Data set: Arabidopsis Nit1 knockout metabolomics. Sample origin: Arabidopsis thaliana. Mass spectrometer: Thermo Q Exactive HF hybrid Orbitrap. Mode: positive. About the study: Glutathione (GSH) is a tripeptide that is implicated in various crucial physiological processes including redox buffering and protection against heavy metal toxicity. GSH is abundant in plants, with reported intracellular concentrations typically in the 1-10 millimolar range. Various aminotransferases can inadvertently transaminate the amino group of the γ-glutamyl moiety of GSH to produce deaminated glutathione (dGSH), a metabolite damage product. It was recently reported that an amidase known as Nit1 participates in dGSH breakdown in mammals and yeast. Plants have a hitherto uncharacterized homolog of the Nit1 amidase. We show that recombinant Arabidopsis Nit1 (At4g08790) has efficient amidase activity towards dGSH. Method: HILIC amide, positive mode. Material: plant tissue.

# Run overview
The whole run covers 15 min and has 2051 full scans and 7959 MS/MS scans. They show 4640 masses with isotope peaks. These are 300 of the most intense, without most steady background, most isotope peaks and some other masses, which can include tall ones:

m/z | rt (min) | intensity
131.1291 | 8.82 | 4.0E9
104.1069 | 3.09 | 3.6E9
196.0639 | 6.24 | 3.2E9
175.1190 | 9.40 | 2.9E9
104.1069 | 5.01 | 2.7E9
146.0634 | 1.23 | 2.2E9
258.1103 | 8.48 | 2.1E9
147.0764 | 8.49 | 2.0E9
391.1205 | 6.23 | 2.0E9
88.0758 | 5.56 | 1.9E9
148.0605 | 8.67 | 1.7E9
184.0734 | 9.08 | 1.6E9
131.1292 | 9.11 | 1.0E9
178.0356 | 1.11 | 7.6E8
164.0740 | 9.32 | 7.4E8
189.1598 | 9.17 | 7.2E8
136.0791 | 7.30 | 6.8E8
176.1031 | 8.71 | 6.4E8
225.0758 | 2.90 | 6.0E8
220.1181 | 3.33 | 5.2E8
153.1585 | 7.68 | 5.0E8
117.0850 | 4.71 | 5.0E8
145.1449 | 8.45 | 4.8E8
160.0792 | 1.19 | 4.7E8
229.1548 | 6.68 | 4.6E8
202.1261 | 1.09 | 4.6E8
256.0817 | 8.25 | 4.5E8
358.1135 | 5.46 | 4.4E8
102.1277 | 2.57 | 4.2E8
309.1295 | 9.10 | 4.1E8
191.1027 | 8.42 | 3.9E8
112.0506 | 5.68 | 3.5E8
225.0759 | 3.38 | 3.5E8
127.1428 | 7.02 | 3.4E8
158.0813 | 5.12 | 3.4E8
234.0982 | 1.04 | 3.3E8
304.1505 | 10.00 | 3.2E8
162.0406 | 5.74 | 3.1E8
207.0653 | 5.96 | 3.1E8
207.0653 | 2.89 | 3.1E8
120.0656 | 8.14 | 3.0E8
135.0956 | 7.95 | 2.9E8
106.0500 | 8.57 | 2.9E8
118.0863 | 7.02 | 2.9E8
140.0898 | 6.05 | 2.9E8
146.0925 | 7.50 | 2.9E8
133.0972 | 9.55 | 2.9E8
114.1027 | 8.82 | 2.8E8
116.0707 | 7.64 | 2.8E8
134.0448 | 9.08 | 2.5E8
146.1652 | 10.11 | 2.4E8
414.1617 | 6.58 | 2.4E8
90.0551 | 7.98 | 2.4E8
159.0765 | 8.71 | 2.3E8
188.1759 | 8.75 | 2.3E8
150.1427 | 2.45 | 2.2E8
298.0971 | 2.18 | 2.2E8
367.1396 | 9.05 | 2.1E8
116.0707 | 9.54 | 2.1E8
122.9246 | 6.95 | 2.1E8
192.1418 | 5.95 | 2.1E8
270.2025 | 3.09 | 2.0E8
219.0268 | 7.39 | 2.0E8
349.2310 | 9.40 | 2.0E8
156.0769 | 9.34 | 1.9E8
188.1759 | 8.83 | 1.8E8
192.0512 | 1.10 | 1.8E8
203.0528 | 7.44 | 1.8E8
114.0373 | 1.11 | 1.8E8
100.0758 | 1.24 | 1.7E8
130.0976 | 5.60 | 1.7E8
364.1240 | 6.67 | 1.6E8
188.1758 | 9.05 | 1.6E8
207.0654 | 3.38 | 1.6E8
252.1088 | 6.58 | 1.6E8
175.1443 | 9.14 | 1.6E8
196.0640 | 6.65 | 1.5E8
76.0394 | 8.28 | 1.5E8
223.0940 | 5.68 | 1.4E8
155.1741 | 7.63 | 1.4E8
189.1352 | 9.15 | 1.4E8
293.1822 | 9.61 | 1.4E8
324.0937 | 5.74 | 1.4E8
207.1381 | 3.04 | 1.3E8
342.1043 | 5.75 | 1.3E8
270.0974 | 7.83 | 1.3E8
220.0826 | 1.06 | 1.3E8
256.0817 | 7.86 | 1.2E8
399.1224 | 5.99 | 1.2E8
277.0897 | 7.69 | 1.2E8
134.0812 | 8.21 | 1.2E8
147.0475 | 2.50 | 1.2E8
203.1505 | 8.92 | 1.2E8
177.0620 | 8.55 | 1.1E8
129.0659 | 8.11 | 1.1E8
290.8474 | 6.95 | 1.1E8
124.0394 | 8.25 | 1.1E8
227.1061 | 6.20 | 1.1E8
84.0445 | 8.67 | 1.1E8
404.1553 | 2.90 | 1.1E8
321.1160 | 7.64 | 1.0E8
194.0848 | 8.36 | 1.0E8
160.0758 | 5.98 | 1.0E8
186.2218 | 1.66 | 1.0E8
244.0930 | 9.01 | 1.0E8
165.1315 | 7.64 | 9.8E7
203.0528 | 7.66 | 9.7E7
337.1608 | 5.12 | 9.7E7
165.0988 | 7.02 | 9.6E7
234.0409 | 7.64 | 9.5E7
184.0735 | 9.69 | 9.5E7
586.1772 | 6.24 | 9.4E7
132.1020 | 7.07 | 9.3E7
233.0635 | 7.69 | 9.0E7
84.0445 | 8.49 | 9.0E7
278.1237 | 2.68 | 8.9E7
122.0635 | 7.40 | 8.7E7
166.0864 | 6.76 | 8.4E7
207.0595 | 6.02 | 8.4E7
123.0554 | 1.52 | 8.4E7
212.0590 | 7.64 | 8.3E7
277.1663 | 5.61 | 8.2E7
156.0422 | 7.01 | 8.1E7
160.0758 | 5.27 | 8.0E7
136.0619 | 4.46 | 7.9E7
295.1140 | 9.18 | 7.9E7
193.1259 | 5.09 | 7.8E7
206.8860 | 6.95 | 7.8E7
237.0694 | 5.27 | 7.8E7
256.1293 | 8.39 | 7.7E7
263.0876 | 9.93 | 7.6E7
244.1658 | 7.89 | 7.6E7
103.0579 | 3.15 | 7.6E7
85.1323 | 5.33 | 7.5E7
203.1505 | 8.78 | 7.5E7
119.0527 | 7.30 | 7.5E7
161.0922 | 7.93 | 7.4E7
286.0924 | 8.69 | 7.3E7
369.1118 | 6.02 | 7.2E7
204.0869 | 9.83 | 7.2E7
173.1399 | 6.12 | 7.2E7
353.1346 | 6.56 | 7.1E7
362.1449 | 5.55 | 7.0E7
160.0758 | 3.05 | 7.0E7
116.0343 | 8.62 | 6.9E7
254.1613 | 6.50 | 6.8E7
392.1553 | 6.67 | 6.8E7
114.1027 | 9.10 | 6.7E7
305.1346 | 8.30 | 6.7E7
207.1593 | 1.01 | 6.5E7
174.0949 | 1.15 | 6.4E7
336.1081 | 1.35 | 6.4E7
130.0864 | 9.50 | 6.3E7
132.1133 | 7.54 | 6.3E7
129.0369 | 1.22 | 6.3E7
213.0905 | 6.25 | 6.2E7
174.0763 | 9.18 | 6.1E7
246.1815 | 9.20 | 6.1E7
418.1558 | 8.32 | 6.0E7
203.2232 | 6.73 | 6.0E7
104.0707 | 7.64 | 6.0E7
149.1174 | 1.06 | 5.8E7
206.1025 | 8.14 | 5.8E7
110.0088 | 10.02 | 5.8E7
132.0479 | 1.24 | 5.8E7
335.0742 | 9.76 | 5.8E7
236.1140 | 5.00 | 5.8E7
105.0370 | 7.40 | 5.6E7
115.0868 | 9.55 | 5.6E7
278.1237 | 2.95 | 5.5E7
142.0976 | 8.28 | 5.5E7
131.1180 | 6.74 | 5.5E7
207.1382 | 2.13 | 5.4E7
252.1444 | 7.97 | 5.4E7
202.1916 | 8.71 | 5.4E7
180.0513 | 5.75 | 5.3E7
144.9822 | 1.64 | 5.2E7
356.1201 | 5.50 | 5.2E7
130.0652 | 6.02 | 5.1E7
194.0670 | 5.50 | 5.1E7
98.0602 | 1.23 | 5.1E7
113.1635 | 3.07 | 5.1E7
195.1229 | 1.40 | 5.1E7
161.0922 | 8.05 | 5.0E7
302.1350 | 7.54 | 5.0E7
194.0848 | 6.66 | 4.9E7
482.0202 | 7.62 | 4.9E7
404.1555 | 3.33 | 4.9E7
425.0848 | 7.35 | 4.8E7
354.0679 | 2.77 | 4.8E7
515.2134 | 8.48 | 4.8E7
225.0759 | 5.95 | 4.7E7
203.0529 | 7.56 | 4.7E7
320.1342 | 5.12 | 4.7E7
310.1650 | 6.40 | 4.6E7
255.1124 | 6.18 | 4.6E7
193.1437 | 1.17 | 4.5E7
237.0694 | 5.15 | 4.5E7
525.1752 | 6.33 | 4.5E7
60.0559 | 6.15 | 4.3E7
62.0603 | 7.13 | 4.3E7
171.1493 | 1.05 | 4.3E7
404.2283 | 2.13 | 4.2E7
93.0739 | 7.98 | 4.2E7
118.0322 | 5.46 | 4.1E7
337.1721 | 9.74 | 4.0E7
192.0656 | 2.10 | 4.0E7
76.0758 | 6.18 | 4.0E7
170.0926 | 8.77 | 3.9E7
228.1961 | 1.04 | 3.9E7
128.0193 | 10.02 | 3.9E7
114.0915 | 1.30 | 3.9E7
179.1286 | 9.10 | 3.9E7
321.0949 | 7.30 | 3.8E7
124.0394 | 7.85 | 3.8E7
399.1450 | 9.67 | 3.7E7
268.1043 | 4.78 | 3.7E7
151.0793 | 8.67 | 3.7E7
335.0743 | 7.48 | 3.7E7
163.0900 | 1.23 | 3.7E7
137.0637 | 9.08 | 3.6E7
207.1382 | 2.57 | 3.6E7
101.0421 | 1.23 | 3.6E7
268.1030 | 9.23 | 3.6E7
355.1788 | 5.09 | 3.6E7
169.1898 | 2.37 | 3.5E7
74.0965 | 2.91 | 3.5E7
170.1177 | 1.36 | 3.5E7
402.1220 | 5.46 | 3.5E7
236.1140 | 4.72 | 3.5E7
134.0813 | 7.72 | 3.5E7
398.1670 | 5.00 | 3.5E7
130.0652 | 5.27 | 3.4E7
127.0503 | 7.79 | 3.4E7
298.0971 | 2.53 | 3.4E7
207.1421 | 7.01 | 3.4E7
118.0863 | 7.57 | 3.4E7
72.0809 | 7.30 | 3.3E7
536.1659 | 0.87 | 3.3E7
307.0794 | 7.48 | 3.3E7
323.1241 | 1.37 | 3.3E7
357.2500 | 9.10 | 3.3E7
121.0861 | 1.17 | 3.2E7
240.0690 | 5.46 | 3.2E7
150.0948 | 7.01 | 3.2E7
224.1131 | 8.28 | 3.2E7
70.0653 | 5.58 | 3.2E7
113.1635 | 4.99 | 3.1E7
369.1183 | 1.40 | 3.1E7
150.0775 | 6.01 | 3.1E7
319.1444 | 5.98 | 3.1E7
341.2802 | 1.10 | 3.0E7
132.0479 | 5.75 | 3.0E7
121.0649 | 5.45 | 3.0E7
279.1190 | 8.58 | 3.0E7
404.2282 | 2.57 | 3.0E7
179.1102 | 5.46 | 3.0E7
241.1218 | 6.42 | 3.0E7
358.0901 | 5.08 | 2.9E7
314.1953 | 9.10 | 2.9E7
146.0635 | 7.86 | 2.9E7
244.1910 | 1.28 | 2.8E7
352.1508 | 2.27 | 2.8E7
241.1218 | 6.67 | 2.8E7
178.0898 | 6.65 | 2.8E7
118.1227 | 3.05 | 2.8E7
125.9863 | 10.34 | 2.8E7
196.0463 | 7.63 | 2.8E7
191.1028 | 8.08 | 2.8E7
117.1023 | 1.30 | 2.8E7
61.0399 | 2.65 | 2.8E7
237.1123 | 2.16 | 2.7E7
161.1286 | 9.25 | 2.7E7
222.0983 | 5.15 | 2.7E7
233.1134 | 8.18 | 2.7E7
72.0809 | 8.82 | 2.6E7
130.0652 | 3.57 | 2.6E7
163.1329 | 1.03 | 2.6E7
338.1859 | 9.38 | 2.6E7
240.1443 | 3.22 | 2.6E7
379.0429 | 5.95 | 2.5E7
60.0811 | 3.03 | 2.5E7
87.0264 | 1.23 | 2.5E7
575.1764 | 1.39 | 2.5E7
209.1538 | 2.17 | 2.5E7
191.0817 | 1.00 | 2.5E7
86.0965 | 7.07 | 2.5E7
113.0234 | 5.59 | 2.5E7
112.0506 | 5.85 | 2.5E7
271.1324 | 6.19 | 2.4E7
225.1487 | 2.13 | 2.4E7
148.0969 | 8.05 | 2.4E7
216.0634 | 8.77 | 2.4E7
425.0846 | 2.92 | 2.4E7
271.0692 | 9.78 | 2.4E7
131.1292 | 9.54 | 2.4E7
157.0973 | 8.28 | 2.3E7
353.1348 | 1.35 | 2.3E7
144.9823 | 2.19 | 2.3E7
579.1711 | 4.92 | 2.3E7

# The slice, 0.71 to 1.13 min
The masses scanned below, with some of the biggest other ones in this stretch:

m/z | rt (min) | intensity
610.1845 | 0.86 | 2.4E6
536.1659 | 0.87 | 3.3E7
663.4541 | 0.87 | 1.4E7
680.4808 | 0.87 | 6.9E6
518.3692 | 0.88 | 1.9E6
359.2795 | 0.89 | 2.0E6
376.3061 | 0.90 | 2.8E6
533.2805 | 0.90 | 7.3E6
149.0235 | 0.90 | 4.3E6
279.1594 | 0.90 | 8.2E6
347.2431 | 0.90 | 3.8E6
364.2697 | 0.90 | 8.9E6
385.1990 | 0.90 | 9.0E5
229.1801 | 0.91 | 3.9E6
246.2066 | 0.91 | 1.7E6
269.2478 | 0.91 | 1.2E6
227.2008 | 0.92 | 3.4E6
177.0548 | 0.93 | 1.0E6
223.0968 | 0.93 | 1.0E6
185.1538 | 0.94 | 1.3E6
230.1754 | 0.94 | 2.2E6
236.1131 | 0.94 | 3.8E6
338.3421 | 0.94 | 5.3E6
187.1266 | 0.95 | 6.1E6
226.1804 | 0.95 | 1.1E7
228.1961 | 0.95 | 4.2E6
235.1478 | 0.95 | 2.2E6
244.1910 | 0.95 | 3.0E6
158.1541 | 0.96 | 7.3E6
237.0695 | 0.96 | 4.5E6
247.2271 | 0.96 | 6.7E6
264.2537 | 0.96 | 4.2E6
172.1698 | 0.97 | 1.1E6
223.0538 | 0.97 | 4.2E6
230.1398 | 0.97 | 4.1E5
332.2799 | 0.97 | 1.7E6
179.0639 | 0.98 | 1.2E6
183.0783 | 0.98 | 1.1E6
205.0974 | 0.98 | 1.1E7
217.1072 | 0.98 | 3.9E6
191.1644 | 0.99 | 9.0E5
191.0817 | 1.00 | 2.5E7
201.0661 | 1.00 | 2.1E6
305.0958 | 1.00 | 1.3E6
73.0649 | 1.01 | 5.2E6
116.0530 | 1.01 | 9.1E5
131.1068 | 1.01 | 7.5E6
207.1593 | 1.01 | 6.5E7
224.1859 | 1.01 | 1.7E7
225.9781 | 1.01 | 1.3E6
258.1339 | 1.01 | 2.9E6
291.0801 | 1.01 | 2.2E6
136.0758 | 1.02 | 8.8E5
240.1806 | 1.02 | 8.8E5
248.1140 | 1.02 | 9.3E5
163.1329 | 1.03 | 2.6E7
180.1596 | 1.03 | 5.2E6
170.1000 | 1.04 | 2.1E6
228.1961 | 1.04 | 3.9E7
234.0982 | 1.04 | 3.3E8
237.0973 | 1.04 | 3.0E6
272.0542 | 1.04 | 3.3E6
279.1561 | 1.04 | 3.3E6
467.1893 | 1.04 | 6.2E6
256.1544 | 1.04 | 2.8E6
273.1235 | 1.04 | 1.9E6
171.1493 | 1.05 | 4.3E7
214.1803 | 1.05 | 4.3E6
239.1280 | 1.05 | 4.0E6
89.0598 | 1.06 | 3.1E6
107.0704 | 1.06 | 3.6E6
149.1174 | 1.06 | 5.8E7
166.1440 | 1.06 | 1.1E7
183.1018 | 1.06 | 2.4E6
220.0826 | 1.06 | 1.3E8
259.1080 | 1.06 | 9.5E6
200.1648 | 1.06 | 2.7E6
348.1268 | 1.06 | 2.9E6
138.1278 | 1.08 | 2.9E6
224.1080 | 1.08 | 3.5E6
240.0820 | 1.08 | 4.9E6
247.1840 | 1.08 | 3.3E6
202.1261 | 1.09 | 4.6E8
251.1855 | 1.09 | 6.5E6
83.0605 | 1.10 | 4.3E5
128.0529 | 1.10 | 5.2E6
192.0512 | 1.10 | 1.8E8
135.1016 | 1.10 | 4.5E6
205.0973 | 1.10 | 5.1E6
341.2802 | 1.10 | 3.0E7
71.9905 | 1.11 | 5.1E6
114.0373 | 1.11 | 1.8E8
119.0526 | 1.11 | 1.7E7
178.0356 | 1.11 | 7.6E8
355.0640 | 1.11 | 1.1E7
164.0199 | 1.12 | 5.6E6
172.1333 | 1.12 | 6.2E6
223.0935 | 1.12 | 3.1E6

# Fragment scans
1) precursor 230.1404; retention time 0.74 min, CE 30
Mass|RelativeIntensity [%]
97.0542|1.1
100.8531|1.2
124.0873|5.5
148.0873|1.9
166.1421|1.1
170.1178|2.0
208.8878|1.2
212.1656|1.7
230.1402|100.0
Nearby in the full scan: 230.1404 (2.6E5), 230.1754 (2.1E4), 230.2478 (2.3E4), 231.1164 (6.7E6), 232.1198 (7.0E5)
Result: Ion formula probably C12H16N5+. A better scan would help confirm this.

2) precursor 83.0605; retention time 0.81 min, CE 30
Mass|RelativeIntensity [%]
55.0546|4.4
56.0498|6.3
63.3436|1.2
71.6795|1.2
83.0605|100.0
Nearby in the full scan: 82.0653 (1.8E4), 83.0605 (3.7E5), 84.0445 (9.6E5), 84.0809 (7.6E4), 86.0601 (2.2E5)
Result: Ion C4H7N2+, likely [M+H]+ of C4H6N2; structure open.

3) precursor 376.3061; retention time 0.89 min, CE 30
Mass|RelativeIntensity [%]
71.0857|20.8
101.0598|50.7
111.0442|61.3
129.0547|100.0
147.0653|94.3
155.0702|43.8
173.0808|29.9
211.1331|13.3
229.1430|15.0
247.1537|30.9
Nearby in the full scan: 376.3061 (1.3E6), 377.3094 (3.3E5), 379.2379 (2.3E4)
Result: [M+NH4]+ of C20H38O5; a weak lead is 1-O-(2-butoxyethyl) 6-O-(2-ethylhexyl) hexanedioate, CCCCOCCOC(=O)CCCCC(=O)OCC(CC)CCCC or something close to it.
Chance of each structure for C20H38O5 [M+NH4]+: 0.34 1-O-(2-butoxyethyl) 6-O-(2-ethylhexyl) hexanedioate, CCCCOCCOC(=O)CCCCC(=O)OCC(CC)CCCC | 0.25 6-O-(2-butoxyethyl) 1-O-octyl hexanedioate, CCCCCCCCOC(=O)CCCCC(=O)OCCOCCCC | 0.41 something else
Annotated peaks: 247.1537: C12H23O5+ | 173.0808: C8H13O4+ | 155.0702: C8H11O3+ | 147.0653: C6H11O4+ | 129.0547: C6H9O3+ | 111.0442: C6H7O2+ | 101.0598: C5H9O2+ | 71.0857: C5H11+

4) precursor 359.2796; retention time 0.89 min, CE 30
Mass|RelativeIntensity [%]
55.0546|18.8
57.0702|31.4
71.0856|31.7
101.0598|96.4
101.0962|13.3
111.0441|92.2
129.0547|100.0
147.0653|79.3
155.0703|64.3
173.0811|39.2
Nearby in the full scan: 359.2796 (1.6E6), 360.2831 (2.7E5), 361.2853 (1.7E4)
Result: Appears at about the same time as scan 3, and together they fit one molecule, C20H38O5, as [M+NH4]+ there and [M+H]+ here. [M+H]+ of C20H38O5; a weak lead is 1-O-(2-butoxyethyl) 6-O-(2-ethylhexyl) hexanedioate, CCCCOCCOC(=O)CCCCC(=O)OCC(CC)CCCC or something close to it.
Chance of each structure for C20H38O5 [M+H]+: 0.24 1-O-(2-butoxyethyl) 6-O-(2-ethylhexyl) hexanedioate, CCCCOCCOC(=O)CCCCC(=O)OCC(CC)CCCC | 0.20 6-O-(2-butoxyethyl) 1-O-octyl hexanedioate, CCCCCCCCOC(=O)CCCCC(=O)OCCOCCCC | 0.56 something else
Annotated peaks: 173.0811: C8H13O4+ | 155.0703: C8H11O3+ | 147.0653: C6H11O4+ | 129.0547: C6H9O3+ | 111.0441: C6H7O2+ | 101.0962: C6H13O+ | 101.0598: C5H9O2+ | 71.0856: C5H11+ | 57.0702: C4H9+ | 55.0546: C4H7+

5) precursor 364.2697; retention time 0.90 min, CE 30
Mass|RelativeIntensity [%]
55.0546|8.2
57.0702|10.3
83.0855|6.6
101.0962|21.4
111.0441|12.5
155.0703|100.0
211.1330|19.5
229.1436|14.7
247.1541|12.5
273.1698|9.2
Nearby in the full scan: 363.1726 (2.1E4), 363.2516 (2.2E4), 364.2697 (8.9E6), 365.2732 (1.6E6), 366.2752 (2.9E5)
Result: Ion C18H38NO6+, likely [M+NH4]+ of C18H34O6; structure open.
Annotated peaks: 247.1541: C12H23O5+ | 155.0703: C8H11O3+ | 111.0441: C6H7O2+ | 101.0962: C6H13O+ | 83.0855: C6H11+ | 57.0702: C4H9+ | 55.0546: C4H7+

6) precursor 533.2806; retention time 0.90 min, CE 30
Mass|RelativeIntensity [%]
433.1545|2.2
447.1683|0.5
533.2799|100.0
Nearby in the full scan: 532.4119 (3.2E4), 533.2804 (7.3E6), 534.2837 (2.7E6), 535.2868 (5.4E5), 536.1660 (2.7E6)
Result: Ion C35H37N2O3+, likely [M+H]+ of C35H36N2O3; structure open. Class: Benzopyrans.
Chance of each structure for C35H36N2O3 [M+H]+: 0.13 CCCCCCN(CC)c1ccc2c(c1)Oc1cc(C)c(Nc3ccccc3)cc1C21OC(=O)c2ccccc21 | 0.10 2-Anilino-3-methyl-6-(dibutylamino)fluoran, CCCCN(CCCC)c1ccc2c(c1)Oc1cc(C)c(Nc3ccccc3)cc1C21OC(=O)c2ccccc21 | 0.03 CCCCCCN(CC)c1ccc2c(c1)Oc1ccc(N(C)c3ccccc3)cc1C21OC(=O)c2ccccc21 | 0.74 something else
Annotated peaks: 533.2799: C35H37N2O3+ precursor | 433.1545: C28H21N2O3+

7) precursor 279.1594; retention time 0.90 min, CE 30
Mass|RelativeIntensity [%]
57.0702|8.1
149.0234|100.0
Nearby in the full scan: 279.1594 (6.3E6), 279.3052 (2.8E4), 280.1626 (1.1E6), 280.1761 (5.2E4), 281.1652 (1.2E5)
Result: [M+H]+ of C16H22O4; a weak lead is Dibutyl phthalate, CCCCOC(=O)c1ccccc1C(=O)OCCCC or something close to it. Class: Benzene and substituted derivatives.
Annotated peaks: 149.0234: C8H5O3+ | 57.0702: C4H9+

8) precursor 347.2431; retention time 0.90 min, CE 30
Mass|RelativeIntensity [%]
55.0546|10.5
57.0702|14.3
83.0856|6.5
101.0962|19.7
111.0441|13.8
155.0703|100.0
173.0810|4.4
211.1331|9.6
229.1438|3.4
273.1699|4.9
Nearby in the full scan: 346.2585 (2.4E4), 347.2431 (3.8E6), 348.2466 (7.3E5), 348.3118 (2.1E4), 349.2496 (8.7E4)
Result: Elutes with scan 5, and together they fit one molecule, C18H34O6, as [M+NH4]+ there and [M+H]+ here. [M+H]+ of C18H34O6; best candidate, uncertain: bis(2-butoxyethyl) hexanedioate, CCCCOCCOC(=O)CCCCC(=O)OCCOCCCC.
Chance of each structure for C18H34O6 [M+H]+: 0.56 bis(2-butoxyethyl) hexanedioate, CCCCOCCOC(=O)CCCCC(=O)OCCOCCCC | 0.04 bis(2-butan-2-yloxyethyl) hexanedioate, CCC(C)OCCOC(=O)CCCCC(=O)OCCOC(C)CC | 0.03 6-O-[2-(2-butoxyethoxy)ethyl] 1-O-butyl hexanedioate, CCCCOCCOCCOC(=O)CCCCC(=O)OCCCC | 0.37 something else
Annotated peaks: 273.1699: C14H25O5+ | 173.0810: C8H13O4+ | 155.0703: C8H11O3+ | 111.0441: C6H7O2+ | 101.0962: C6H13O+ | 83.0856: C6H11+ | 57.0702: C4H9+ | 55.0546: C4H7+

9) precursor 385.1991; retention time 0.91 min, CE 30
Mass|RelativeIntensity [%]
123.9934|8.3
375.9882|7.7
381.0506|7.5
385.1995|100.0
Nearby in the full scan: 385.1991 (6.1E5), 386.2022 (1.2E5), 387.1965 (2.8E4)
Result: Comes out with scan 8, and the two masses fit one molecule, C18H34O6, as [M+H]+ there and [M+K]+ here. The ion is then C18H34KO6+.

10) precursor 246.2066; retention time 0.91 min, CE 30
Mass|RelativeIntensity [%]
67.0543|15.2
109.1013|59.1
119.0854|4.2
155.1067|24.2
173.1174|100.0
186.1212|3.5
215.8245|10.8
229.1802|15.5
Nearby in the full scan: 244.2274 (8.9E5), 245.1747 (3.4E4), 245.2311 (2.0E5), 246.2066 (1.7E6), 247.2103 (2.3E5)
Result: Ion formula C13H28NO3+; adduct and structure open.
Annotated peaks: 229.1802: C13H25O3+ | 173.1174: C9H17O3+ | 119.0854: C9H11+ | 109.1013: C8H13+ | 67.0543: C5H7+

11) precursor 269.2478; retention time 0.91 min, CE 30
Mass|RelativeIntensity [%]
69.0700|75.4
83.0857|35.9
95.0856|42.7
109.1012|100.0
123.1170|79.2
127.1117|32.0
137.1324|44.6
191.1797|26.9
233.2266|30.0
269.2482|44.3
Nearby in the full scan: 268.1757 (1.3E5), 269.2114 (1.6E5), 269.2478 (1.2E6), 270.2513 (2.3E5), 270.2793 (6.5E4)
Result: Ion C17H33O2+, likely [M+H]+ of C17H32O2; structure open.
Chance of each structure for C17H32O2 [M+H]+: 0.16 CC(O)CC1C(C)(O)CCC2C(C)(C)CCCC21C | 0.84 something else
Annotated peaks: 269.2482: C17H33O2+ precursor | 233.2266: C17H29+ | 191.1797: C14H23+ | 137.1324: C10H17+ | 127.1117: C8H15O+ | 123.1170: C9H15+ | 109.1012: C8H13+ | 95.0856: C7H11+ | 83.0857: C6H11+ | 69.0700: C5H9+

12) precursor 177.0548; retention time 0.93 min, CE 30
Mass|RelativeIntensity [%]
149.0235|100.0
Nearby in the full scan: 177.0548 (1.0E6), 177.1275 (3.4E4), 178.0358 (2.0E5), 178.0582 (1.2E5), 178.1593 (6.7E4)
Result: Ion formula C10H9O3+; adduct and structure open. Possibly formed in the source.
Annotated peaks: 149.0235: C8H5O3+

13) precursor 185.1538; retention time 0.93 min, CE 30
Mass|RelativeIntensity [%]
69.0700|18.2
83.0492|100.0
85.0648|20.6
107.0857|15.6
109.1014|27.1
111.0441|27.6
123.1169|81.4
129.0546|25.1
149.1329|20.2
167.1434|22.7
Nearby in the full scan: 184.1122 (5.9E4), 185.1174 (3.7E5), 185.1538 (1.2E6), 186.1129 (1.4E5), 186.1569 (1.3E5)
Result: Ion C11H21O2+, likely [M+H]+ of C11H20O2; structure open.
Annotated peaks: 167.1434: C11H19O+ | 149.1329: C11H17+ | 123.1169: C9H15+ | 109.1014: C8H13+ | 107.0857: C8H11+ | 85.0648: C5H9O+ | 83.0492: C5H7O+ | 69.0700: C5H9+

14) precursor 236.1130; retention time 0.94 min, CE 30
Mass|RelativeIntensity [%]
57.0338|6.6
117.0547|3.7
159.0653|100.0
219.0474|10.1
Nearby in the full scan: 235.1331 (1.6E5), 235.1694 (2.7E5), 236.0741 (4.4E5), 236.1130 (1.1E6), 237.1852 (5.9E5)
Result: Likely triacetin, CC(=O)OCC(COC(C)=O)OC(C)=O (C9H14O6, [M+NH4]+).
Chance of each structure for C9H14O6 [M+NH4]+: 0.82 triacetin, CC(=O)OCC(COC(C)=O)OC(C)=O | 0.04 1,1-diacetyloxypropan-2-yl acetate, CC(=O)OC(C)C(OC(C)=O)OC(C)=O | 0.14 something else
Annotated peaks: 159.0653: C7H11O4+ | 57.0338: C3H5O+

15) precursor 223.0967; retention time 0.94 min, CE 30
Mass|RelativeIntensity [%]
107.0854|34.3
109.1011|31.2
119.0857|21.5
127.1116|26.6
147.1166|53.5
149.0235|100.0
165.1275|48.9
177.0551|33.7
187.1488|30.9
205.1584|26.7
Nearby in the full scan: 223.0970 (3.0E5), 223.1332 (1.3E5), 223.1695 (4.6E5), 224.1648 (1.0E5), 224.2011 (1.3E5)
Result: Likely Diethyl phthalate, CCOC(=O)c1ccccc1C(=O)OCC (C12H14O4, [M+H]+). The spectrum may be mixed.
Chance of each structure for C12H14O4 [M+H]+: 0.79 Diethyl phthalate, CCOC(=O)c1ccccc1C(=O)OCC | 0.04 2,2-diethoxy-1-benzofuran-3-one, CCOC1(OCC)Oc2ccccc2C1=O | 0.17 something else
Annotated peaks: 177.0551: C10H9O3+ | 149.0235: C8H5O3+ | 119.0857: C9H11+ | 109.1011: C8H13+ | 107.0854: C8H11+

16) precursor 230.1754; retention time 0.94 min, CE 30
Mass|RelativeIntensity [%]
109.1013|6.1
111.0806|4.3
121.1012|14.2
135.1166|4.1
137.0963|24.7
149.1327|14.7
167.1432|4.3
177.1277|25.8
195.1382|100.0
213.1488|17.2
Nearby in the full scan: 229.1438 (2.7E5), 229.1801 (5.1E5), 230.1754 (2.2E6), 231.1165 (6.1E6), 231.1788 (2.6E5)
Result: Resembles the [M+NH4]+ spectrum of 2-((1S)-1-Hydroxypentyl)-4-methoxy-2,3-dihydropyran-6-one (CCCCC(O)C1CC(OC)=CC(=O)O1, m/z 232.1543); the precursor differs by +CH2 -O. So [M+NH4]+ of C12H20O3. The formula is firmer than the structure.
Annotated peaks: 213.1488: C12H21O3+ | 195.1382: C12H19O2+ | 177.1277: C12H17O+ | 167.1432: C11H19O+ | 149.1327: C11H17+ | 137.0963: C9H13O+ | 135.1166: C10H15+ | 121.1012: C9H13+ | 111.0806: C7H11O+ | 109.1013: C8H13+

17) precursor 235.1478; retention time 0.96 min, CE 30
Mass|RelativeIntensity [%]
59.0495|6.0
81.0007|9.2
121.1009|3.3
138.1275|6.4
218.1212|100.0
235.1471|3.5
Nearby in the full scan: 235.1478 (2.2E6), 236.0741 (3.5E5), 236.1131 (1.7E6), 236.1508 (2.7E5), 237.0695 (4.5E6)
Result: [M+NH4]+ of C10H19NO2S; best candidate, uncertain: 9-methylsulfonylnonanenitrile, CS(=O)(=O)CCCCCCCCC#N. Class: Sulfonyls.
Chance of each structure for C10H19NO2S [M+NH4]+: 0.68 9-methylsulfonylnonanenitrile, CS(=O)(=O)CCCCCCCCC#N | 0.32 something else
Annotated peaks: 235.1471: C10H23N2O2S+ precursor | 218.1212: C10H20NO2S+ | 138.1275: C9H16N+ | 81.0007: CH5O2S+ | 59.0495: C3H7O+

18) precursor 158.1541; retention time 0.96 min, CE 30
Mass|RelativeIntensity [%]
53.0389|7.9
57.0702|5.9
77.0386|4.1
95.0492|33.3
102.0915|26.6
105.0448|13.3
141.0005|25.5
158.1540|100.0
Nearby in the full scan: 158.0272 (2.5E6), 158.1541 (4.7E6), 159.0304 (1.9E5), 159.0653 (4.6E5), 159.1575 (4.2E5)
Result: Ion formula probably C9H20NO+. A better scan would help confirm this.

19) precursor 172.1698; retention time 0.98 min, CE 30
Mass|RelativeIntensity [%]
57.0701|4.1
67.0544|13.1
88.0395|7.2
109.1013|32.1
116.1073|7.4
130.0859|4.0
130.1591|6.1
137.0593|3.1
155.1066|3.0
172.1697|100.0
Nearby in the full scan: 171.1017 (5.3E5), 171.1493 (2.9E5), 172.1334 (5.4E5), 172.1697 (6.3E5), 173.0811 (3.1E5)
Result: Ion C10H22NO+, likely [M+H]+ of C10H21NO; structure open.
Annotated peaks: 172.1697: C10H22NO+ precursor | 130.1591: C8H20N+ | 116.1073: C6H14NO+ | 109.1013: C8H13+ | 67.0544: C5H7+ | 57.0701: C4H9+

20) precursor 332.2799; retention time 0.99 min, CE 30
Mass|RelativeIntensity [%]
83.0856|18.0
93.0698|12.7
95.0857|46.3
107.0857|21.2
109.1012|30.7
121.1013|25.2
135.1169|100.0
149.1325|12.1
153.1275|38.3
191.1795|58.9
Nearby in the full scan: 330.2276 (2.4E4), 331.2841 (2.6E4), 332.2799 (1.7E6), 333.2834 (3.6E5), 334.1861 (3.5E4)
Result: Ion C18H38NO4+, likely [M+NH4]+ of C18H34O4; structure open.
Chance of each structure for C18H34O4 [M+NH4]+: 0.29 CC(C)CC(C)(C#CC(C)(CC(C)C)OCCO)OCCO | 0.71 something else
Annotated peaks: 153.1275: C10H17O+ | 149.1325: C11H17+ | 135.1169: C10H15+ | 121.1013: C9H13+ | 109.1012: C8H13+ | 107.0857: C8H11+ | 95.0857: C7H11+ | 93.0698: C7H9+ | 83.0856: C6H11+

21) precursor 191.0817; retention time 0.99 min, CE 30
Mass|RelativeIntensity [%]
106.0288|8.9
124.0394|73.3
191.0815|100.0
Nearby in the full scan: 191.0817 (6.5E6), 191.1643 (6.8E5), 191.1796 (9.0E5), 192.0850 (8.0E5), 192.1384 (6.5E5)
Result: Ion C10H11N2O2+, likely [M+H]+ of C10H10N2O2; structure open.
Chance of each structure for C10H10N2O2 [M+H]+: 0.18 N#CCCCOC(=O)c1cccnc1 (in silico) | 0.82 something else
Annotated peaks: 191.0815: C10H11N2O2+ precursor | 124.0394: C6H6NO2+ | 106.0288: C6H4NO+

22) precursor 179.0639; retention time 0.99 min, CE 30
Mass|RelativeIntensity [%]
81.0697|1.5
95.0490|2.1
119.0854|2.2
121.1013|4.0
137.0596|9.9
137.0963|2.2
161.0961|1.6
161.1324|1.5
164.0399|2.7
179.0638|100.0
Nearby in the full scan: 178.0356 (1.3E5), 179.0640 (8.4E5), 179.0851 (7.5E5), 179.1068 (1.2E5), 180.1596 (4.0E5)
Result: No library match. Formula: undetermined. Low-mass fragments fit 119.0854 C9H11+. The spectrum may be mixed.

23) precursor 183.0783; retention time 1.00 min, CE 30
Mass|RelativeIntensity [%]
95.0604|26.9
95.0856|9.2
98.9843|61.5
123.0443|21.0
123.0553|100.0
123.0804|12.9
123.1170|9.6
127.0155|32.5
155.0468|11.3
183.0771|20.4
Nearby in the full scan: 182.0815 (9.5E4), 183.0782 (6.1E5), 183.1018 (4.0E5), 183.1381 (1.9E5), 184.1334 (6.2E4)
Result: Ion formula C6H16O4P+; adduct and structure open. Some main peaks are unassigned, so the spectrum may be mixed. The spectrum may be mixed.

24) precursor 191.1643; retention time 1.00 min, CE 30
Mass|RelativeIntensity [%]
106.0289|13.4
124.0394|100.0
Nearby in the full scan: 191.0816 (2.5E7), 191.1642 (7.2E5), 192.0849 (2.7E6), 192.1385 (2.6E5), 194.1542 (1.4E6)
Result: Ion formula C10H23O3+; adduct and structure open. A better scan would help confirm this. The spectrum may be mixed.

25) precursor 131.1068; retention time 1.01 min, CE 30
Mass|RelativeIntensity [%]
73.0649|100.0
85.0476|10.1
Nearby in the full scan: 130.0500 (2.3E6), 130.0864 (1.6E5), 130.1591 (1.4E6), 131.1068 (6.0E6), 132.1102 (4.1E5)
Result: Ion C7H15O2+, likely [M+H]+ of C7H14O2; structure open.
Annotated peaks: 73.0649: C4H9O+

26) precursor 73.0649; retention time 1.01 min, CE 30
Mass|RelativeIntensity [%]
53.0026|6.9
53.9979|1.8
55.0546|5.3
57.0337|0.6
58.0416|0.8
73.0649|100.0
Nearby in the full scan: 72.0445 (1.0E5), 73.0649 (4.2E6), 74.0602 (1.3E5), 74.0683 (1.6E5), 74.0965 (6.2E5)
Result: Appears at about the same time as scan 25, which has this ion among its fragments, so it may be a piece formed before the scan. Without that clue: Ion C4H9O+, likely [M+H]+ of C4H8O; structure open.

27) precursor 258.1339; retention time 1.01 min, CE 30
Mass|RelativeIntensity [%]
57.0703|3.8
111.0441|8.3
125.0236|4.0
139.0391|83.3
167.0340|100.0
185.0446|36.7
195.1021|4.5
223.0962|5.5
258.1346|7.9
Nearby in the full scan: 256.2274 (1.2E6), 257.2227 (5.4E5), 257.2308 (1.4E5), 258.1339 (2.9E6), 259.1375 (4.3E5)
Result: Ion C12H20NO5+, likely [M+NH4]+ of C12H16O5; structure open.
Annotated peaks: 258.1346: C12H20NO5+ precursor | 223.0962: C12H15O4+ | 195.1021: C11H15O3+ | 185.0446: C8H9O5+ | 139.0391: C7H7O3+ | 111.0441: C6H7O2+

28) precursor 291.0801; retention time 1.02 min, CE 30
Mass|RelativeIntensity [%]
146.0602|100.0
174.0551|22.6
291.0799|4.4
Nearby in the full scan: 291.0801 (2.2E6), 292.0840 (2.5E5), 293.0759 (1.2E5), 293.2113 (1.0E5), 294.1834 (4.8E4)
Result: Ion C14H15N2O3S+, likely [M+H]+ of C14H14N2O3S; structure open.
Annotated peaks: 291.0799: C14H15N2O3S+ precursor | 174.0551: C10H8NO2+ | 146.0602: C9H8NO+

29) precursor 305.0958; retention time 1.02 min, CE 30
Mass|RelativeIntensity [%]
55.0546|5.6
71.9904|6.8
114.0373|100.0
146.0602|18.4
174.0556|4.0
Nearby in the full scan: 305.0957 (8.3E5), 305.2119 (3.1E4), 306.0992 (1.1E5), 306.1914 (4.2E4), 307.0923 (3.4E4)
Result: Ion C15H17N2O3S+, likely [M+H]+ of C15H16N2O3S; structure open.
Chance of each structure for C15H16N2O3S [M+H]+: 0.15 O=C(Cc1c[nH]c2ccc(O)cc12)OCCCCN=C=S (in silico) | 0.85 something else
Annotated peaks: 174.0556: C10H8NO2+ | 146.0602: C9H8NO+ | 114.0373: C5H8NS+ | 71.9904: C2H2NS+ | 55.0546: C4H7+

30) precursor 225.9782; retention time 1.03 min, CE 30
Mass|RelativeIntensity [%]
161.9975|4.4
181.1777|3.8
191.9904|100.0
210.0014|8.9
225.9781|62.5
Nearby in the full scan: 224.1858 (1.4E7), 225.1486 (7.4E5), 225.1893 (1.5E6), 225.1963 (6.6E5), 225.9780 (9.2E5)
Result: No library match. Candidate ion formulas, none certain: C6H5NNaO5S+, score 0.10. Losses from the precursor: H2S to 191.9904.

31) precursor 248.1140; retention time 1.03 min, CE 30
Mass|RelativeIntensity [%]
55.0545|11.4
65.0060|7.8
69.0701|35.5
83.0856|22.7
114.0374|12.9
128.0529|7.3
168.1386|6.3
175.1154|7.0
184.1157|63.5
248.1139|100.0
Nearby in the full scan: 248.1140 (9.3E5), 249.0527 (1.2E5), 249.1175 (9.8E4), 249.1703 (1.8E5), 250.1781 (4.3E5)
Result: Likely 1-isothiocyanato-9-(methylsulfinyl)nonane, C[S+]([O-])CCCCCCCCCN=C=S (C11H21NOS2, [M+H]+). Class: Sulfoxides.
Chance of each structure for C11H21NOS2 [M+H]+: 0.74 1-isothiocyanato-9-(methylsulfinyl)nonane, C[S+]([O-])CCCCCCCCCN=C=S | 0.26 something else
Annotated peaks: 248.1139: C11H22NOS2+ precursor | 184.1157: C10H18NS+ (piece *CCCCCCCCCN=C=S) | 175.1154: C9H19OS+ (piece *CCCCCCCC[S+](C)[O-]) | 168.1386: C10H18NO+ | 128.0529: C6H10NS+ (piece *CCCCCN=C=S) | 114.0374: C5H8NS+ (piece *CCCCN=C=S) | 83.0856: C6H11+ | 69.0701: C5H9+ | 65.0060: CH5OS+ | 55.0545: C4H7+

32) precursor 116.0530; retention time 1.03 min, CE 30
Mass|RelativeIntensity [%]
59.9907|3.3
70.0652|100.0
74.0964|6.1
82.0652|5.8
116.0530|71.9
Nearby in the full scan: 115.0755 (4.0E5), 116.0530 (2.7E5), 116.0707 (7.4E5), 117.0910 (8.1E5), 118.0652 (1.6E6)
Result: Ion C5H10NS+, likely [M+H]+ of C5H9NS; structure open. The spectrum may be mixed.
Annotated peaks: 116.0530: C5H10NS+ precursor | 82.0652: C5H8N+ | 70.0652: C4H8N+

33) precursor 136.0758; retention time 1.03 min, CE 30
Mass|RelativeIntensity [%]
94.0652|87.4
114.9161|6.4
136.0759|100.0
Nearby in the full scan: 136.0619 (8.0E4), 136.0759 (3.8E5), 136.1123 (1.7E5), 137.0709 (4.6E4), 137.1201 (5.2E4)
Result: Ion formula C8H10NO+; adduct and structure open. This ion alone may not settle the call.
Annotated peaks: 136.0759: C8H10NO+ precursor | 94.0652: C6H8N+

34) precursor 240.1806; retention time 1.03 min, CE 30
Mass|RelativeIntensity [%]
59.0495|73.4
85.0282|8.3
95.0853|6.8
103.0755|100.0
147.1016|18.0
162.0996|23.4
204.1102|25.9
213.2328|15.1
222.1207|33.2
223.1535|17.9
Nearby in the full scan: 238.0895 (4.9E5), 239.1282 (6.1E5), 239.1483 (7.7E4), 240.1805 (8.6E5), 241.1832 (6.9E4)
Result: [M+NH4]+ of C10H22O5; best candidate, uncertain: Tetraglyme, COCCOCCOCCOCCOC. Class: Organooxygen compounds.
Chance of each structure for C10H22O5 [M+NH4]+: 0.62 Tetraglyme, COCCOCCOCCOCCOC | 0.38 something else
Annotated peaks: 223.1535: C10H23O5+ | 147.1016: C7H15O3+ | 103.0755: C5H11O2+ | 95.0853: C7H11+ | 85.0282: C4H5O2+ | 59.0495: C3H7O+

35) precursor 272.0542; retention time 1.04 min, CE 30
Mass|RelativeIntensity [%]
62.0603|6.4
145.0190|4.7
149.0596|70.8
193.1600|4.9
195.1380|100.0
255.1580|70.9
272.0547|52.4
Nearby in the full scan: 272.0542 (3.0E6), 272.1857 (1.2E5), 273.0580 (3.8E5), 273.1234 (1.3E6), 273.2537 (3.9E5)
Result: Ion formula C10H19KNOS2+; adduct and structure open. This ion alone may not settle the call. Some main peaks are unassigned, so the spectrum may be mixed.

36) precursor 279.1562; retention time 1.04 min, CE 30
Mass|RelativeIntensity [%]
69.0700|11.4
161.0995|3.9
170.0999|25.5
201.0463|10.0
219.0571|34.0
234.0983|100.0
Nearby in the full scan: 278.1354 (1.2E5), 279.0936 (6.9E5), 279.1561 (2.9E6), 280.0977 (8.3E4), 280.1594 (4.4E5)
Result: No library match. Formula: undetermined. Losses from the precursor: C2H7N to 234.0983. Low-mass fragments fit 69.0700 C5H9+.

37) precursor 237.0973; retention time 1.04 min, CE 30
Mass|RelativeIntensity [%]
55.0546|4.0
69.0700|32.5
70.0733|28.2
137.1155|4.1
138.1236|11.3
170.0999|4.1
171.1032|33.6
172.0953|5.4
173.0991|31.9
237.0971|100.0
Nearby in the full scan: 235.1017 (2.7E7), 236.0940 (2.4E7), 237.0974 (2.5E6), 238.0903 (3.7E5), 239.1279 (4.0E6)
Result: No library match. Formula: undetermined. Low-mass fragments fit 69.0700 C5H9+, 55.0546 C4H7+.

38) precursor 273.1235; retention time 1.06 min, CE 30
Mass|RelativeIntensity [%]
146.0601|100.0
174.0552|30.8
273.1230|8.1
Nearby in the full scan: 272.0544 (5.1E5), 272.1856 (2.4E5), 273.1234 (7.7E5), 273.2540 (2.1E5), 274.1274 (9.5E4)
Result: Ion formula C15H17N2O3+; adduct and structure open.
Annotated peaks: 273.1230: C15H17N2O3+ precursor | 174.0552: C10H8NO2+ | 146.0601: C9H8NO+

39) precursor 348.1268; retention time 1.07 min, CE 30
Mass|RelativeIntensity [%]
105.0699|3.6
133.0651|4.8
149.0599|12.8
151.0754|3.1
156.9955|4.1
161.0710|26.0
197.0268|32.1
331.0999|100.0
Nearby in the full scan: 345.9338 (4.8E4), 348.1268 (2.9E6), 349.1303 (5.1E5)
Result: [M+NH4]+ of C18H18O4S; probably 4,4'-Sulfonylbis[2-(prop-2-en-1-yl)phenol], C=CCc1cc(S(=O)(=O)c2ccc(O)c(CC=C)c2)ccc1O or a near isomer.
Chance of each structure for C18H18O4S [M+NH4]+: 0.46 4,4'-Sulfonylbis[2-(prop-2-en-1-yl)phenol], C=CCc1cc(S(=O)(=O)c2ccc(O)c(CC=C)c2)ccc1O | 0.12 1-prop-2-enoxy-4-(4-prop-2-enoxyphenyl)sulfonylbenzene, C=CCOc1ccc(S(=O)(=O)c2ccc(OCC=C)cc2)cc1 | 0.42 something else
Annotated peaks: 331.0999: C18H19O4S+ | 197.0268: C9H9O3S+ | 156.9955: C6H5O3S+ | 149.0599: C9H9O2+ | 133.0651: C9H9O+

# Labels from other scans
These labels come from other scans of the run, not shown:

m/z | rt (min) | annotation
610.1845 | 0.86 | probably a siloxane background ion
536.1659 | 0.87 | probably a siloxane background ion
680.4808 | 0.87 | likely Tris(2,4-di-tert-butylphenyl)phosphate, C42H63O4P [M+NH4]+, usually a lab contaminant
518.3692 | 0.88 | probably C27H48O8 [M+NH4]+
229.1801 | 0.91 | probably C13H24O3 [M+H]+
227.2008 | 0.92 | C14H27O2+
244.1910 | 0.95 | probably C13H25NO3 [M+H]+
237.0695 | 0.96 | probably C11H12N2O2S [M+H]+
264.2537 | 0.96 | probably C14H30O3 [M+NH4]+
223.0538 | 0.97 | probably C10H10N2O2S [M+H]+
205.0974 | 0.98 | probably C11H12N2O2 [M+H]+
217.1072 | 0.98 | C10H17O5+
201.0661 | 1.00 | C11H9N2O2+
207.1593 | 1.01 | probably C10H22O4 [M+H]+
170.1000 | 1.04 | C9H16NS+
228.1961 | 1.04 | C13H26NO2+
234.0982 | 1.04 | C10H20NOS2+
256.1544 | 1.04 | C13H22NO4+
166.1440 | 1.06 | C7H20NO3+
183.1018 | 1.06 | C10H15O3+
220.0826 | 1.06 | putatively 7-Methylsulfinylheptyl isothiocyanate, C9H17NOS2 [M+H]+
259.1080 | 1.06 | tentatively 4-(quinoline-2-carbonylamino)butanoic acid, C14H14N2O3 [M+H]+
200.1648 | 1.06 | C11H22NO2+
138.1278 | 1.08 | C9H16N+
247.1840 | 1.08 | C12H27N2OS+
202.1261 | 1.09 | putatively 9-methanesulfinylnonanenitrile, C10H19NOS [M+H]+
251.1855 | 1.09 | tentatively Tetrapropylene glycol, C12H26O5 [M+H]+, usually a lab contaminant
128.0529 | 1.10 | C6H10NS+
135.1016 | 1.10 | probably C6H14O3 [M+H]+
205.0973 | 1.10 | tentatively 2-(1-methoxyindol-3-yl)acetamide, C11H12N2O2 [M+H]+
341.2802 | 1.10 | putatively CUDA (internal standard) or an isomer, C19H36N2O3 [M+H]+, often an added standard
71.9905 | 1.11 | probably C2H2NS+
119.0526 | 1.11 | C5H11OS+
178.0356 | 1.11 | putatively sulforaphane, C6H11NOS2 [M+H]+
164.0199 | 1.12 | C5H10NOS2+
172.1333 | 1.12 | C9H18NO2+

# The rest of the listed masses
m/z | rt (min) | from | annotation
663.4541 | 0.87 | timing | probably [M+H]+ of the molecule that gives 680.4808 (likely Tris(2,4-di-tert-butylphenyl)phosphate), usually a lab contaminant
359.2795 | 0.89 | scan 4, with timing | probably [M+H]+ of the molecule that gives 376.3061 (C20H38O5)
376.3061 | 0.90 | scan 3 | tentatively 1-O-(2-butoxyethyl) 6-O-(2-ethylhexyl) hexanedioate or an isomer, C20H38O5 [M+NH4]+
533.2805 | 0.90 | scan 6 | probably C35H36N2O3 [M+H]+
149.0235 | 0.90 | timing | probably an in-source fragment of the molecule that gives 279.1594 (tentatively Dibutyl phthalate or an isomer), usually a lab contaminant
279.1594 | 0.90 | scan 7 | tentatively Dibutyl phthalate or an isomer, C16H22O4 [M+H]+, usually a lab contaminant
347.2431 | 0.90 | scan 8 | tentatively bis(2-butoxyethyl) hexanedioate, C18H34O6 [M+H]+, usually a lab contaminant
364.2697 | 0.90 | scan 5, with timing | probably [M+NH4]+ of the molecule that gives 347.2431 (tentatively bis(2-butoxyethyl) hexanedioate), usually a lab contaminant
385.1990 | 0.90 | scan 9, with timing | probably [M+K]+ of the molecule that gives 347.2431 (tentatively bis(2-butoxyethyl) hexanedioate), usually a lab contaminant
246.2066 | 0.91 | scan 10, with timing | probably [M+NH4]+ of the molecule that gives 229.1801 (C13H24O3)
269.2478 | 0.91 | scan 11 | probably C17H32O2 [M+H]+
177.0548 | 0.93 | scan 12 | C10H9O3+
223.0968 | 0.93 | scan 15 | likely Diethyl phthalate, C12H14O4 [M+H]+ (the spectrum may be mixed), usually a lab contaminant
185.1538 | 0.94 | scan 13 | probably C11H20O2 [M+H]+
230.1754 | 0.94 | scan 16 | probably C12H20O3 [M+NH4]+
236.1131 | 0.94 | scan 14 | likely triacetin, C9H14O6 [M+NH4]+
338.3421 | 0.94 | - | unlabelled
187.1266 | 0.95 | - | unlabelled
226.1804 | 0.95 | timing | probably [M+H-H2O]+ of the molecule that gives 244.1910 (C13H25NO3)
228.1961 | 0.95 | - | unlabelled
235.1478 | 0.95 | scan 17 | tentatively 9-methylsulfonylnonanenitrile, C10H19NO2S [M+NH4]+
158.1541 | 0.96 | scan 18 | tentatively C9H20NO+
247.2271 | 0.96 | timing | probably [M+H]+ of the molecule that gives 264.2537 (C14H30O3)
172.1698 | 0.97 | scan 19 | probably C10H21NO [M+H]+
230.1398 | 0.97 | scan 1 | tentatively C12H16N5+
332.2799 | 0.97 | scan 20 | probably C18H34O4 [M+NH4]+
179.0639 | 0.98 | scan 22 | unlabelled
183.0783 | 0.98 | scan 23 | probably C6H16O4P+ (the spectrum may be mixed)
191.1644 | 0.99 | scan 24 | probably C10H23O3+ (the spectrum may be mixed)
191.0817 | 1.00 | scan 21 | probably C10H10N2O2 [M+H]+
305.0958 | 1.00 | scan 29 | probably C15H16N2O3S [M+H]+
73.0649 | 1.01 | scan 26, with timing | C4H9O+, probably an in-source fragment of the molecule that gives 131.1068 (C7H14O2)
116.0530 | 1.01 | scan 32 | probably C5H9NS [M+H]+ (the spectrum may be mixed)
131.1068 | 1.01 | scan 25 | probably C7H14O2 [M+H]+
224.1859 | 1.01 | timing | probably [M+NH4]+ of the molecule that gives 207.1593 (C10H22O4)
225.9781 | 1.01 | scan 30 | unlabelled
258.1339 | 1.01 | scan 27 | probably C12H16O5 [M+NH4]+
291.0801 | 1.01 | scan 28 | probably C14H14N2O3S [M+H]+
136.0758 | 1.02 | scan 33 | probably C8H10NO+
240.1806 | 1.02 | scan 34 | tentatively Tetraglyme, C10H22O5 [M+NH4]+, usually a lab contaminant
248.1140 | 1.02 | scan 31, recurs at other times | likely 1-isothiocyanato-9-(methylsulfinyl)nonane, C11H21NOS2 [M+H]+ (perhaps background, or a peak's tail)
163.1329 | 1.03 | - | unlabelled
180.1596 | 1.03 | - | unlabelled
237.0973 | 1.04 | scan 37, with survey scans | probably an isotope peak of 234.0982
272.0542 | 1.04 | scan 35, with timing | probably [M+K]+ of the molecule that gives 234.0982 (C10H19NOS2)
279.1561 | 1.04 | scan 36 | unlabelled
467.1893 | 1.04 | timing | probably [2M+H]+ of the molecule that gives 234.0982 (C10H19NOS2)
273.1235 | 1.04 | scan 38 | C15H17N2O3+
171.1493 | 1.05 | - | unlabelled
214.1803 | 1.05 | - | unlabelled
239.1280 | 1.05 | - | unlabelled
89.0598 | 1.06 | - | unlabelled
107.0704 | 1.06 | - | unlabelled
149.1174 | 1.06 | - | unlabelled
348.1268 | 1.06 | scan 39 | likely 4,4'-Sulfonylbis[2-(prop-2-en-1-yl)phenol] or an isomer, C18H18O4S [M+NH4]+, usually a lab contaminant
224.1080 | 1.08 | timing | probably [M+Na]+ of the molecule that gives 202.1261 (putatively 9-methanesulfinylnonanenitrile)
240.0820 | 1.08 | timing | probably [M+K]+ of the molecule that gives 202.1261 (putatively 9-methanesulfinylnonanenitrile)
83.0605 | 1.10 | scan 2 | probably C4H6N2 [M+H]+
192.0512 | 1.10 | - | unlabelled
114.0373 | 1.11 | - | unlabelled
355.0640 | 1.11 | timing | probably [2M+H]+ of the molecule that gives 178.0356 (putatively sulforaphane)
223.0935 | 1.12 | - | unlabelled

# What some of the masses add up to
- At 0.87 min, 2 masses probably come from one molecule, likely Tris(2,4-di-tert-butylphenyl)phosphate (C42H63O4P), usually a lab contaminant: 680.4808 [M+NH4]+ and 663.4541 [M+H]+.
- At 0.90 min, 2 masses probably come from one molecule, tentatively 1-O-(2-butoxyethyl) 6-O-(2-ethylhexyl) hexanedioate or an isomer (C20H38O5): 376.3061 [M+NH4]+ and 359.2795 [M+H]+.
- At 0.90 min, 2 masses probably come from one molecule, tentatively Dibutyl phthalate or an isomer (C16H22O4), usually a lab contaminant: 279.1594 [M+H]+ and 149.0235 fragment.
- At 0.90 min, 3 masses probably come from one molecule, tentatively bis(2-butoxyethyl) hexanedioate (C18H34O6), usually a lab contaminant: 347.2431 [M+H]+, 364.2697 [M+NH4]+ and 385.1990 [M+K]+.
- At 0.91 min, 2 masses probably come from one molecule, C13H24O3: 229.1801 [M+H]+ and 246.2066 [M+NH4]+.
- At 0.95 min, 2 masses probably come from one molecule, C13H25NO3: 244.1910 [M+H]+ and 226.1804 [M+H-H2O]+.
- At 0.96 min, 2 masses probably come from one molecule, C14H30O3: 264.2537 [M+NH4]+ and 247.2271 [M+H]+.
- At 1.01 min, 2 masses probably come from one molecule, C7H14O2: 131.1068 [M+H]+ and 73.0649 fragment.
- At 1.01 min, 2 masses probably come from one molecule, C10H22O4: 207.1593 [M+H]+ and 224.1859 [M+NH4]+.
- At 1.04 min, 3 masses probably come from one molecule, C10H19NOS2: 234.0982 [M+H]+, 272.0542 [M+K]+ and 467.1893 [2M+H]+.
- At 1.09 min, 3 masses probably come from one molecule, putatively 9-methanesulfinylnonanenitrile (C10H19NOS): 202.1261 [M+H]+, 224.1080 [M+Na]+ and 240.0820 [M+K]+.
- At 1.11 min, 2 masses probably come from one molecule, putatively sulforaphane (C6H11NOS2): 178.0356 [M+H]+ and 355.0640 [2M+H]+.